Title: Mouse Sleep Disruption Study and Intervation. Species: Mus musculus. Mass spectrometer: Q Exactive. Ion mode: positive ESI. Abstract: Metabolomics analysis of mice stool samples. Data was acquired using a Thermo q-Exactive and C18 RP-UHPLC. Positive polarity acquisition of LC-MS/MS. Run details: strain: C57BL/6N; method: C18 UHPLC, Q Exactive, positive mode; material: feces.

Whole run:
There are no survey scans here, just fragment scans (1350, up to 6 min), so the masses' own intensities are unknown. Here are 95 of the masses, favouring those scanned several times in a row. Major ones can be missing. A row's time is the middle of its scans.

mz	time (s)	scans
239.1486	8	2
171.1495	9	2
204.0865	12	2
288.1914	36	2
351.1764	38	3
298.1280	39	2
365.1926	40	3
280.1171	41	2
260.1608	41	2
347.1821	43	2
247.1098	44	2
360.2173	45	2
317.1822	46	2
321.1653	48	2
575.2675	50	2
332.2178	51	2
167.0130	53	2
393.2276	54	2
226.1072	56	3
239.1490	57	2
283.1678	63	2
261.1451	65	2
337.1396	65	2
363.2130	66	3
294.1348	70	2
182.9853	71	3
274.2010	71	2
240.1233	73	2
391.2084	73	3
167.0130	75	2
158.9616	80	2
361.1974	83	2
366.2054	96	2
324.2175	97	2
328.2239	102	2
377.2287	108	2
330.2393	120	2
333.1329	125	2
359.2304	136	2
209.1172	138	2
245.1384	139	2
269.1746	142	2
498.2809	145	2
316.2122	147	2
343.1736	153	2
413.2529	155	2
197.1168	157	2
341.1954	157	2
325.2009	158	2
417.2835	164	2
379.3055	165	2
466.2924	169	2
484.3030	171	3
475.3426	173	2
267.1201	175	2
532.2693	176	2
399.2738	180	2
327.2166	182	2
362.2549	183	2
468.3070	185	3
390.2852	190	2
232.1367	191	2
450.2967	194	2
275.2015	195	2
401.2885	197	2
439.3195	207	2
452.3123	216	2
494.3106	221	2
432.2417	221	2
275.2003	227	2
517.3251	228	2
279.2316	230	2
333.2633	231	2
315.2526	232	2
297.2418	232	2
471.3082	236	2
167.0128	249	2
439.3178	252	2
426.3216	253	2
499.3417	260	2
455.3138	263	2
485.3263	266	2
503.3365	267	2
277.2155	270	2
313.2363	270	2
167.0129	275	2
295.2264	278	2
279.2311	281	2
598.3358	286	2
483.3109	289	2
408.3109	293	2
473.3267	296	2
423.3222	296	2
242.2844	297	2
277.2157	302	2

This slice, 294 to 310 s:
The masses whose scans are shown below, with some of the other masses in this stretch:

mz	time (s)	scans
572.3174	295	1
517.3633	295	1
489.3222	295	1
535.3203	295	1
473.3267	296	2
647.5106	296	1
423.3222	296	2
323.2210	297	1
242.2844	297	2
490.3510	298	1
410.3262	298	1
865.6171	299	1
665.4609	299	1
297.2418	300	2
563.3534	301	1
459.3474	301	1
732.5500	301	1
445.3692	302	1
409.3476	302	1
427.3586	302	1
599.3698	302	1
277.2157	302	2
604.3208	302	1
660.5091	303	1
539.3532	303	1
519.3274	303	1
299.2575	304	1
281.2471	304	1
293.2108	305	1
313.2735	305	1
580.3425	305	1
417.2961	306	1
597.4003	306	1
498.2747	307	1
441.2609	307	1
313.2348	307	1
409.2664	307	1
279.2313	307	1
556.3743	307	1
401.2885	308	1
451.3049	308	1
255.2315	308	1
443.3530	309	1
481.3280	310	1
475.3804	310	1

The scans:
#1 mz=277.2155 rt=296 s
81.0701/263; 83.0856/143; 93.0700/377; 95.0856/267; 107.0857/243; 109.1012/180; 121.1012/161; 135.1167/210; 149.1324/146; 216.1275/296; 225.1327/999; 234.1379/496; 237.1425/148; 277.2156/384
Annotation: The ion is C18H29O2+.
Peak assignments:
81.0701 = C6H9+
83.0856 = C6H11+
93.0700 = C7H9+
95.0856 = C7H11+
107.0857 = C8H11+
109.1012 = C8H13+
135.1167 = C10H15+
149.1324 = C11H17+
277.2156 = C18H29O2+ (precursor)

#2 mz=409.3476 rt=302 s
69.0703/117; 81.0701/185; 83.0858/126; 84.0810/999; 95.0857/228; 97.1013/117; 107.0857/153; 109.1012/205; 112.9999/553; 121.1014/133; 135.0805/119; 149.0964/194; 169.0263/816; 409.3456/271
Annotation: Fragments with one fitting formula: 149.0964 C10H13O+, 109.1012 C8H13+, 107.0857 C8H11+, 97.1013 C7H13+, 95.0857 C7H11+, 84.0810 C5H10N+, 83.0858 C6H11+, 81.0701 C6H9+, 69.0703 C5H9+. Commonly read as 84.0810 (lysine or pipecolate immonium), though other structures fit.

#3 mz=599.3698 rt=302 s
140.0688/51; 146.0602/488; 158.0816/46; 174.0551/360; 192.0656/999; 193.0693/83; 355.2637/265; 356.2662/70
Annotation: Best ion formula, uncertain: C34H51N2O7+.
Peak assignments:
146.0602 = C9H8NO+
158.0816 = C7H12NO3+
174.0551 = C10H8NO2+
192.0656 = C10H10NO3+
355.2637 = C24H35O2+
Ranked candidates for C34H47NO7 [M+NH4]+:
17% CC(CCC(=O)O)C1CCC2C3C(O)CC4CC(OC(=O)CC5C(=O)Nc6ccccc65)CCC4(C)C3CC(O)C12C (in silico)
83% not listed

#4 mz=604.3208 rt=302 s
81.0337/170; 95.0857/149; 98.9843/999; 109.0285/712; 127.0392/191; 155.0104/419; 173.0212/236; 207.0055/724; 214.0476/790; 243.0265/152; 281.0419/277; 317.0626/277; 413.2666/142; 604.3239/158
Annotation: Best ion formula, uncertain: C34H47NNaO7+. This scan alone may not settle the call.
Peak assignments:
81.0337 = C5H5O+
95.0857 = C7H11+
109.0285 = C6H5O2+
127.0392 = C6H7O3+
173.0212 = C8H6NaO3+
214.0476 = C10H9NNaO3+
243.0265 = C11H8NaO5+
281.0419 = C14H10NaO5+
317.0626 = C14H14NaO7+
604.3239 = C34H47NNaO7+ (precursor)
Ranked candidates for C34H47NO7 [M+Na]+:
11% CC(CCC(=O)O)C1CCC2C3C(O)CC4CC(OC(=O)CC5C(=O)Nc6ccccc65)CCC4(C)C3CC(O)C12C (in silico)
89% not listed

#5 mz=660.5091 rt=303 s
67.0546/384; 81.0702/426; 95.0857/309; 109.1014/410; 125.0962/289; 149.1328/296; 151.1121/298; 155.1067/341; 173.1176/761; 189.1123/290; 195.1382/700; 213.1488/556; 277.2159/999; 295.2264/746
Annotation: Fragments with one fitting formula: 151.1121 C10H15O+, 149.1328 C11H17+, 109.1014 C8H13+, 95.0857 C7H11+, 81.0702 C6H9+, 67.0546 C5H7+.

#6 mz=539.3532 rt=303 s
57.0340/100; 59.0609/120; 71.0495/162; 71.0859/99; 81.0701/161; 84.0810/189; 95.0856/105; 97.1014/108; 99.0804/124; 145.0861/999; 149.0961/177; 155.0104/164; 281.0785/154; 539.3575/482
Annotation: Tentative formulas, best first: C25H51N2O10+ 0.26. Fragments with one fitting formula: 97.1014 C7H13+, 95.0856 C7H11+, 84.0810 C5H10N+, 81.0701 C6H9+, 71.0859 C5H11+, 71.0495 C4H7O+, 59.0609 C2H7N2+, 57.0340 C3H5O+. Commonly read as 84.0810 (lysine or pipecolate immonium), though other structures fit.

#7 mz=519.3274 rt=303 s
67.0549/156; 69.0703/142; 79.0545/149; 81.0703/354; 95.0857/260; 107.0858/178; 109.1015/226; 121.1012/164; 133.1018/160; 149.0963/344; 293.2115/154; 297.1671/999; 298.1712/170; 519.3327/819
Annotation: Tentative formulas, best first: C25H47N2O9+ 0.17. Fragments with one fitting formula: 133.1018 C10H13+, 109.1015 C8H13+, 107.0858 C8H11+, 95.0857 C7H11+, 81.0703 C6H9+, 79.0545 C6H7+, 69.0703 C5H9+, 67.0549 C5H7+.

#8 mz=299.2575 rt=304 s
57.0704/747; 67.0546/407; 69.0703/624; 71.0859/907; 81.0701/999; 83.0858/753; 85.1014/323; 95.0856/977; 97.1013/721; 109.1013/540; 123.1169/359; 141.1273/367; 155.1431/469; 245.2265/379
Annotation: C18H35O3+; most likely C18H34O3 as [M+H]+. No structure assigned. Likely class: Fatty Acyls.
Peak assignments:
57.0704 = C4H9+
67.0546 = C5H7+
69.0703 = C5H9+
71.0859 = C5H11+
81.0701 = C6H9+
83.0858 = C6H11+
85.1014 = C6H13+
95.0856 = C7H11+
97.1013 = C7H13+
109.1013 = C8H13+
123.1169 = C9H15+
141.1273 = C9H17O+
155.1431 = C10H19O+
245.2265 = C18H29+ loss of 3 H2O
Ranked candidates for C18H34O3 [M+H]+:
46% 9-Oxooctadecanoic acid, CCCCCCCCCC(=O)CCCCCCCC(=O)O
5% 10-Oxooctadecanoic acid, CCCCCCCCC(=O)CCCCCCCCC(=O)O
4% FA 18:1+1O, CCCCCCCCC1OC1CCCCCCCC(=O)O
45% not listed

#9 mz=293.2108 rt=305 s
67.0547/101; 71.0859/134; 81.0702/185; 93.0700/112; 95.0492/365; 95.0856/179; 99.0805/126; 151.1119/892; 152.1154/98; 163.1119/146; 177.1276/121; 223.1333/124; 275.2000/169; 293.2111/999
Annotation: The ion is C18H29O3+.
Peak assignments:
67.0547 = C5H7+
71.0859 = C5H11+
81.0702 = C6H9+
93.0700 = C7H9+
95.0492 = C6H7O+
95.0856 = C7H11+
99.0805 = C6H11O+
151.1119 = C10H15O+
163.1119 = C11H15O+
177.1276 = C12H17O+
223.1333 = C13H19O3+ loss of C5H10
275.2000 = C18H27O2+ loss of H2O
293.2111 = C18H29O3+ (precursor)

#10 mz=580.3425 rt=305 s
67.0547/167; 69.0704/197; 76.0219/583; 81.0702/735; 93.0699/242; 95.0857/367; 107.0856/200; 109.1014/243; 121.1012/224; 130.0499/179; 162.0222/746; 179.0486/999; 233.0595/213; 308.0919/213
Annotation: C30H50N3O6S+; most likely C30H49N3O6S as [M+H]+. No structure assigned. Likely class: Carboxylic acids and derivatives.
Peak assignments:
67.0547 = C5H7+
69.0704 = C5H9+
76.0219 = C2H6NS+
81.0702 = C6H9+
93.0699 = C7H9+
95.0857 = C7H11+
107.0856 = C8H11+
109.1014 = C8H13+
130.0499 = C5H8NO3+
162.0222 = C5H8NO3S+
Ranked candidates for C30H49N3O6S [M+H]+:
47% CC(C)=CCCC(C)=CCCC(C)=CCCC(C)=CCSCC(NC(=O)CCC(N)C(=O)O)C(=O)NCC(=O)O
14% CC(C)=CCCC(C)=CCCC(C)=CCCC(C)=CCNC(CCC(=O)NC(CS)C(=O)NCC(=O)O)C(=O)O
39% not listed

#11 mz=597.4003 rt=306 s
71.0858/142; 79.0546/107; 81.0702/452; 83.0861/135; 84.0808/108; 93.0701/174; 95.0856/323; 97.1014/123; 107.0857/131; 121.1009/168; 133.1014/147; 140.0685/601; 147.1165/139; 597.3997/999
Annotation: Fragments with one fitting formula: 147.1165 C11H15+, 133.1014 C10H13+, 107.0857 C8H11+, 97.1014 C7H13+, 95.0856 C7H11+, 93.0701 C7H9+, 84.0808 C5H10N+, 83.0861 C6H11+, 81.0702 C6H9+, 79.0546 C6H7+, 71.0858 C5H11+. Commonly read as 84.0808 (lysine or pipecolate immonium), though other structures fit.

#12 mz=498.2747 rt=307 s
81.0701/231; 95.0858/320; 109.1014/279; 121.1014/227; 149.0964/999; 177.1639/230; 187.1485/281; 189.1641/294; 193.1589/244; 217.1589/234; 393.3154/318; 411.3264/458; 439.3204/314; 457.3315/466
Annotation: C26H41N3NaO3S+; most likely C26H41N3O3S as [M+Na]+. No structure assigned. Another ion of the same compound would help confirm this.
Peak assignments:
81.0701 = C6H9+
95.0858 = C7H11+
109.1014 = C8H13+
149.0964 = C10H13O+
177.1639 = C13H21+
187.1485 = C14H19+
189.1641 = C14H21+
193.1589 = C13H21O+
217.1589 = C15H21O+
393.3154 = C26H39N3+•
411.3264 = C26H41N3O+•

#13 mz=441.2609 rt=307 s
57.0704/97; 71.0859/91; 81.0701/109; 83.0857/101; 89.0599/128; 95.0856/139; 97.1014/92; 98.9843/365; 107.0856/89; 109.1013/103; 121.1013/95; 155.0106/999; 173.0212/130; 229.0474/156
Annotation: A weak lead: LPG O-14:1, C20H41O8P, [M+H]+.
Peak assignments:
57.0704 = C4H9+
71.0859 = C5H11+
81.0701 = C6H9+
83.0857 = C6H11+
89.0599 = C4H9O2+
95.0856 = C7H11+
97.1014 = C7H13+
98.9843 = H4O4P+
107.0856 = C8H11+
109.1013 = C8H13+
155.0106 = C3H8O5P+
173.0212 = C3H10O6P+
229.0474 = C6H14O7P+

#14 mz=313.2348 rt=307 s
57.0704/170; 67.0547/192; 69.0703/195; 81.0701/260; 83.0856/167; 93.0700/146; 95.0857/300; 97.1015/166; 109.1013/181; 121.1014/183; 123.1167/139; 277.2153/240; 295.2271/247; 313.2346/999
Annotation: Mass differences fit 2 H2O to 277.2153. Fragments with one fitting formula: 109.1013 C8H13+, 97.1015 C7H13+, 95.0857 C7H11+, 93.0700 C7H9+, 83.0856 C6H11+, 81.0701 C6H9+, 69.0703 C5H9+, 67.0547 C5H7+, 57.0704 C4H9+.

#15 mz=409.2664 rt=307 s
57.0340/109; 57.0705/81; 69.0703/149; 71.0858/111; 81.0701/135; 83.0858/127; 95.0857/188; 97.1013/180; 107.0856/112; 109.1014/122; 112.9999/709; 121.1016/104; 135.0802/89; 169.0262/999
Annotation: Fragments with one fitting formula: 109.1014 C8H13+, 107.0856 C8H11+, 97.1013 C7H13+, 95.0857 C7H11+, 83.0858 C6H11+, 81.0701 C6H9+, 71.0858 C5H11+, 69.0703 C5H9+, 57.0705 C4H9+, 57.0340 C3H5O+.

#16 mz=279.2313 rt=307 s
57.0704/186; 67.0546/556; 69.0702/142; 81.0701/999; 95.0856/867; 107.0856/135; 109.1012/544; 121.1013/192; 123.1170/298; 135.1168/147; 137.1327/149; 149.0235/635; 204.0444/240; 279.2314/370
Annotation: The ion is C18H31O2+.
Peak assignments:
57.0704 = C4H9+
67.0546 = C5H7+
69.0702 = C5H9+
81.0701 = C6H9+
95.0856 = C7H11+
107.0856 = C8H11+
109.1012 = C8H13+
123.1170 = C9H15+
135.1168 = C10H15+
137.1327 = C10H17+
279.2314 = C18H31O2+ (precursor)

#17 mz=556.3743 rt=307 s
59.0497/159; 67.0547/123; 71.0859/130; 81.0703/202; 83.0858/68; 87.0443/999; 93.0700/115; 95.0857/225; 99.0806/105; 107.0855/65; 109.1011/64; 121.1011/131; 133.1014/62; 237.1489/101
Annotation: Tentative formulas, best first: C30H55NO6P+ 0.26. Fragments with one fitting formula: 133.1014 C10H13+, 109.1011 C8H13+, 107.0855 C8H11+, 95.0857 C7H11+, 93.0700 C7H9+, 87.0443 C4H7O2+, 83.0858 C6H11+, 81.0703 C6H9+, 71.0859 C5H11+, 67.0547 C5H7+, 59.0497 C3H7O+.

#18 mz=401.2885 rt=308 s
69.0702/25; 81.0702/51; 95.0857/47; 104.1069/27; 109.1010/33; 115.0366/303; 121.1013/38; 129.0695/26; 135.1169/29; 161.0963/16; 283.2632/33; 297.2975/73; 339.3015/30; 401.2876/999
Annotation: Best ion formula, uncertain: C20H42NaO6+. This scan alone may not settle the call.
Peak assignments:
69.0702 = C5H9+
81.0702 = C6H9+
95.0857 = C7H11+
109.1010 = C8H13+
115.0366 = C3H8NaO3+
129.0695 = C10H9+
135.1169 = C10H15+
161.0963 = C11H13O+
283.2632 = C18H35O2+
401.2876 = C20H42NaO6+ (precursor)

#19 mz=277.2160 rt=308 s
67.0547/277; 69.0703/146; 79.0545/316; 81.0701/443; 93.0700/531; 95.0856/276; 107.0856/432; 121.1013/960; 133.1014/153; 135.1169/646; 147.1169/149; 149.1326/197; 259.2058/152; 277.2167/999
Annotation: The ion is C18H29O2+. Likely class: Fatty Acyls.
Peak assignments:
67.0547 = C5H7+
69.0703 = C5H9+
79.0545 = C6H7+
81.0701 = C6H9+
93.0700 = C7H9+
95.0856 = C7H11+
107.0856 = C8H11+
133.1014 = C10H13+
135.1169 = C10H15+
147.1169 = C11H15+
149.1326 = C11H17+
259.2058 = C18H27O+ loss of H2O
277.2167 = C18H29O2+ (precursor)

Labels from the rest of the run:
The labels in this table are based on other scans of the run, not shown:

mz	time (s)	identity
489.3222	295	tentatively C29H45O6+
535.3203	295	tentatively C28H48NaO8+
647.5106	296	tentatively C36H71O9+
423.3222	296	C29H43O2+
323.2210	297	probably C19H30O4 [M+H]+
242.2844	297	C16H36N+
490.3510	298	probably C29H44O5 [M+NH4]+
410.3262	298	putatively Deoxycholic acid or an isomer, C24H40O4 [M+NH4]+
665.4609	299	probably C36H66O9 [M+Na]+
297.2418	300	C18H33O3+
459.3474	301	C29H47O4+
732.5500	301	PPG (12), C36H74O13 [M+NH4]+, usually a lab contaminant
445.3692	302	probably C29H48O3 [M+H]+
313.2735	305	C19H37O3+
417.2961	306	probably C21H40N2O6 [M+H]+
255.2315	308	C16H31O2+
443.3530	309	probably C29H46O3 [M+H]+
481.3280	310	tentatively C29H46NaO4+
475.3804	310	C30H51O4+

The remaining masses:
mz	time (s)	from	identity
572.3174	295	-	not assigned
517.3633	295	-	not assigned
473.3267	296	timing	probably [M+H]+ of the molecule that gives 490.3510 (C29H44O5)
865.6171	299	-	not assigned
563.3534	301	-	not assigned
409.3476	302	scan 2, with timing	probably [M+H-2H2O]+ of the molecule that gives 445.3692 (C29H48O3)
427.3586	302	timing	probably [M+H-H2O]+ of the molecule that gives 445.3692 (C29H48O3)
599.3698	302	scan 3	tentatively C34H51N2O7+
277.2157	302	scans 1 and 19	C18H29O2+
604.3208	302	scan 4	tentatively C34H47NNaO7+
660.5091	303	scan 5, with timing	probably [M+NH4]+ of the molecule that gives 665.4609 (C36H66O9)
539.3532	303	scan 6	not assigned
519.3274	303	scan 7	not assigned
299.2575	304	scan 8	probably C18H34O3 [M+H]+
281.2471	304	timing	probably [M+H-H2O]+ of the molecule that gives 299.2575 (C18H34O3)
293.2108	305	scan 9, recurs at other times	C18H29O3+ (perhaps background, or a peak's tail)
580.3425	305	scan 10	probably C30H49N3O6S [M+H]+
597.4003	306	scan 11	not assigned
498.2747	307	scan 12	probably C26H41N3O3S [M+Na]+
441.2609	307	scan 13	tentatively LPG O-14:1, C20H41O8P [M+H]+
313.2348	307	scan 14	not assigned
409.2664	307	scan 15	not assigned
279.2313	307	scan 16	C18H31O2+
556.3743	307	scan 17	not assigned
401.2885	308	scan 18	tentatively C20H42NaO6+
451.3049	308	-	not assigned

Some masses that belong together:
- At 298 s, 2 masses probably come from one molecule, C29H44O5: 490.3510 [M+NH4]+ and 473.3267 [M+H]+.
- At 299 s, 2 masses probably come from one molecule, C36H66O9: 665.4609 [M+Na]+ and 660.5091 [M+NH4]+.
- At 302 s, 3 masses probably come from one molecule, C29H48O3: 445.3692 [M+H]+, 427.3586 [M+H-H2O]+ and 409.3476 [M+H-2H2O]+.
- At 304 s, 2 masses probably come from one molecule, C18H34O3: 299.2575 [M+H]+ and 281.2471 [M+H-H2O]+.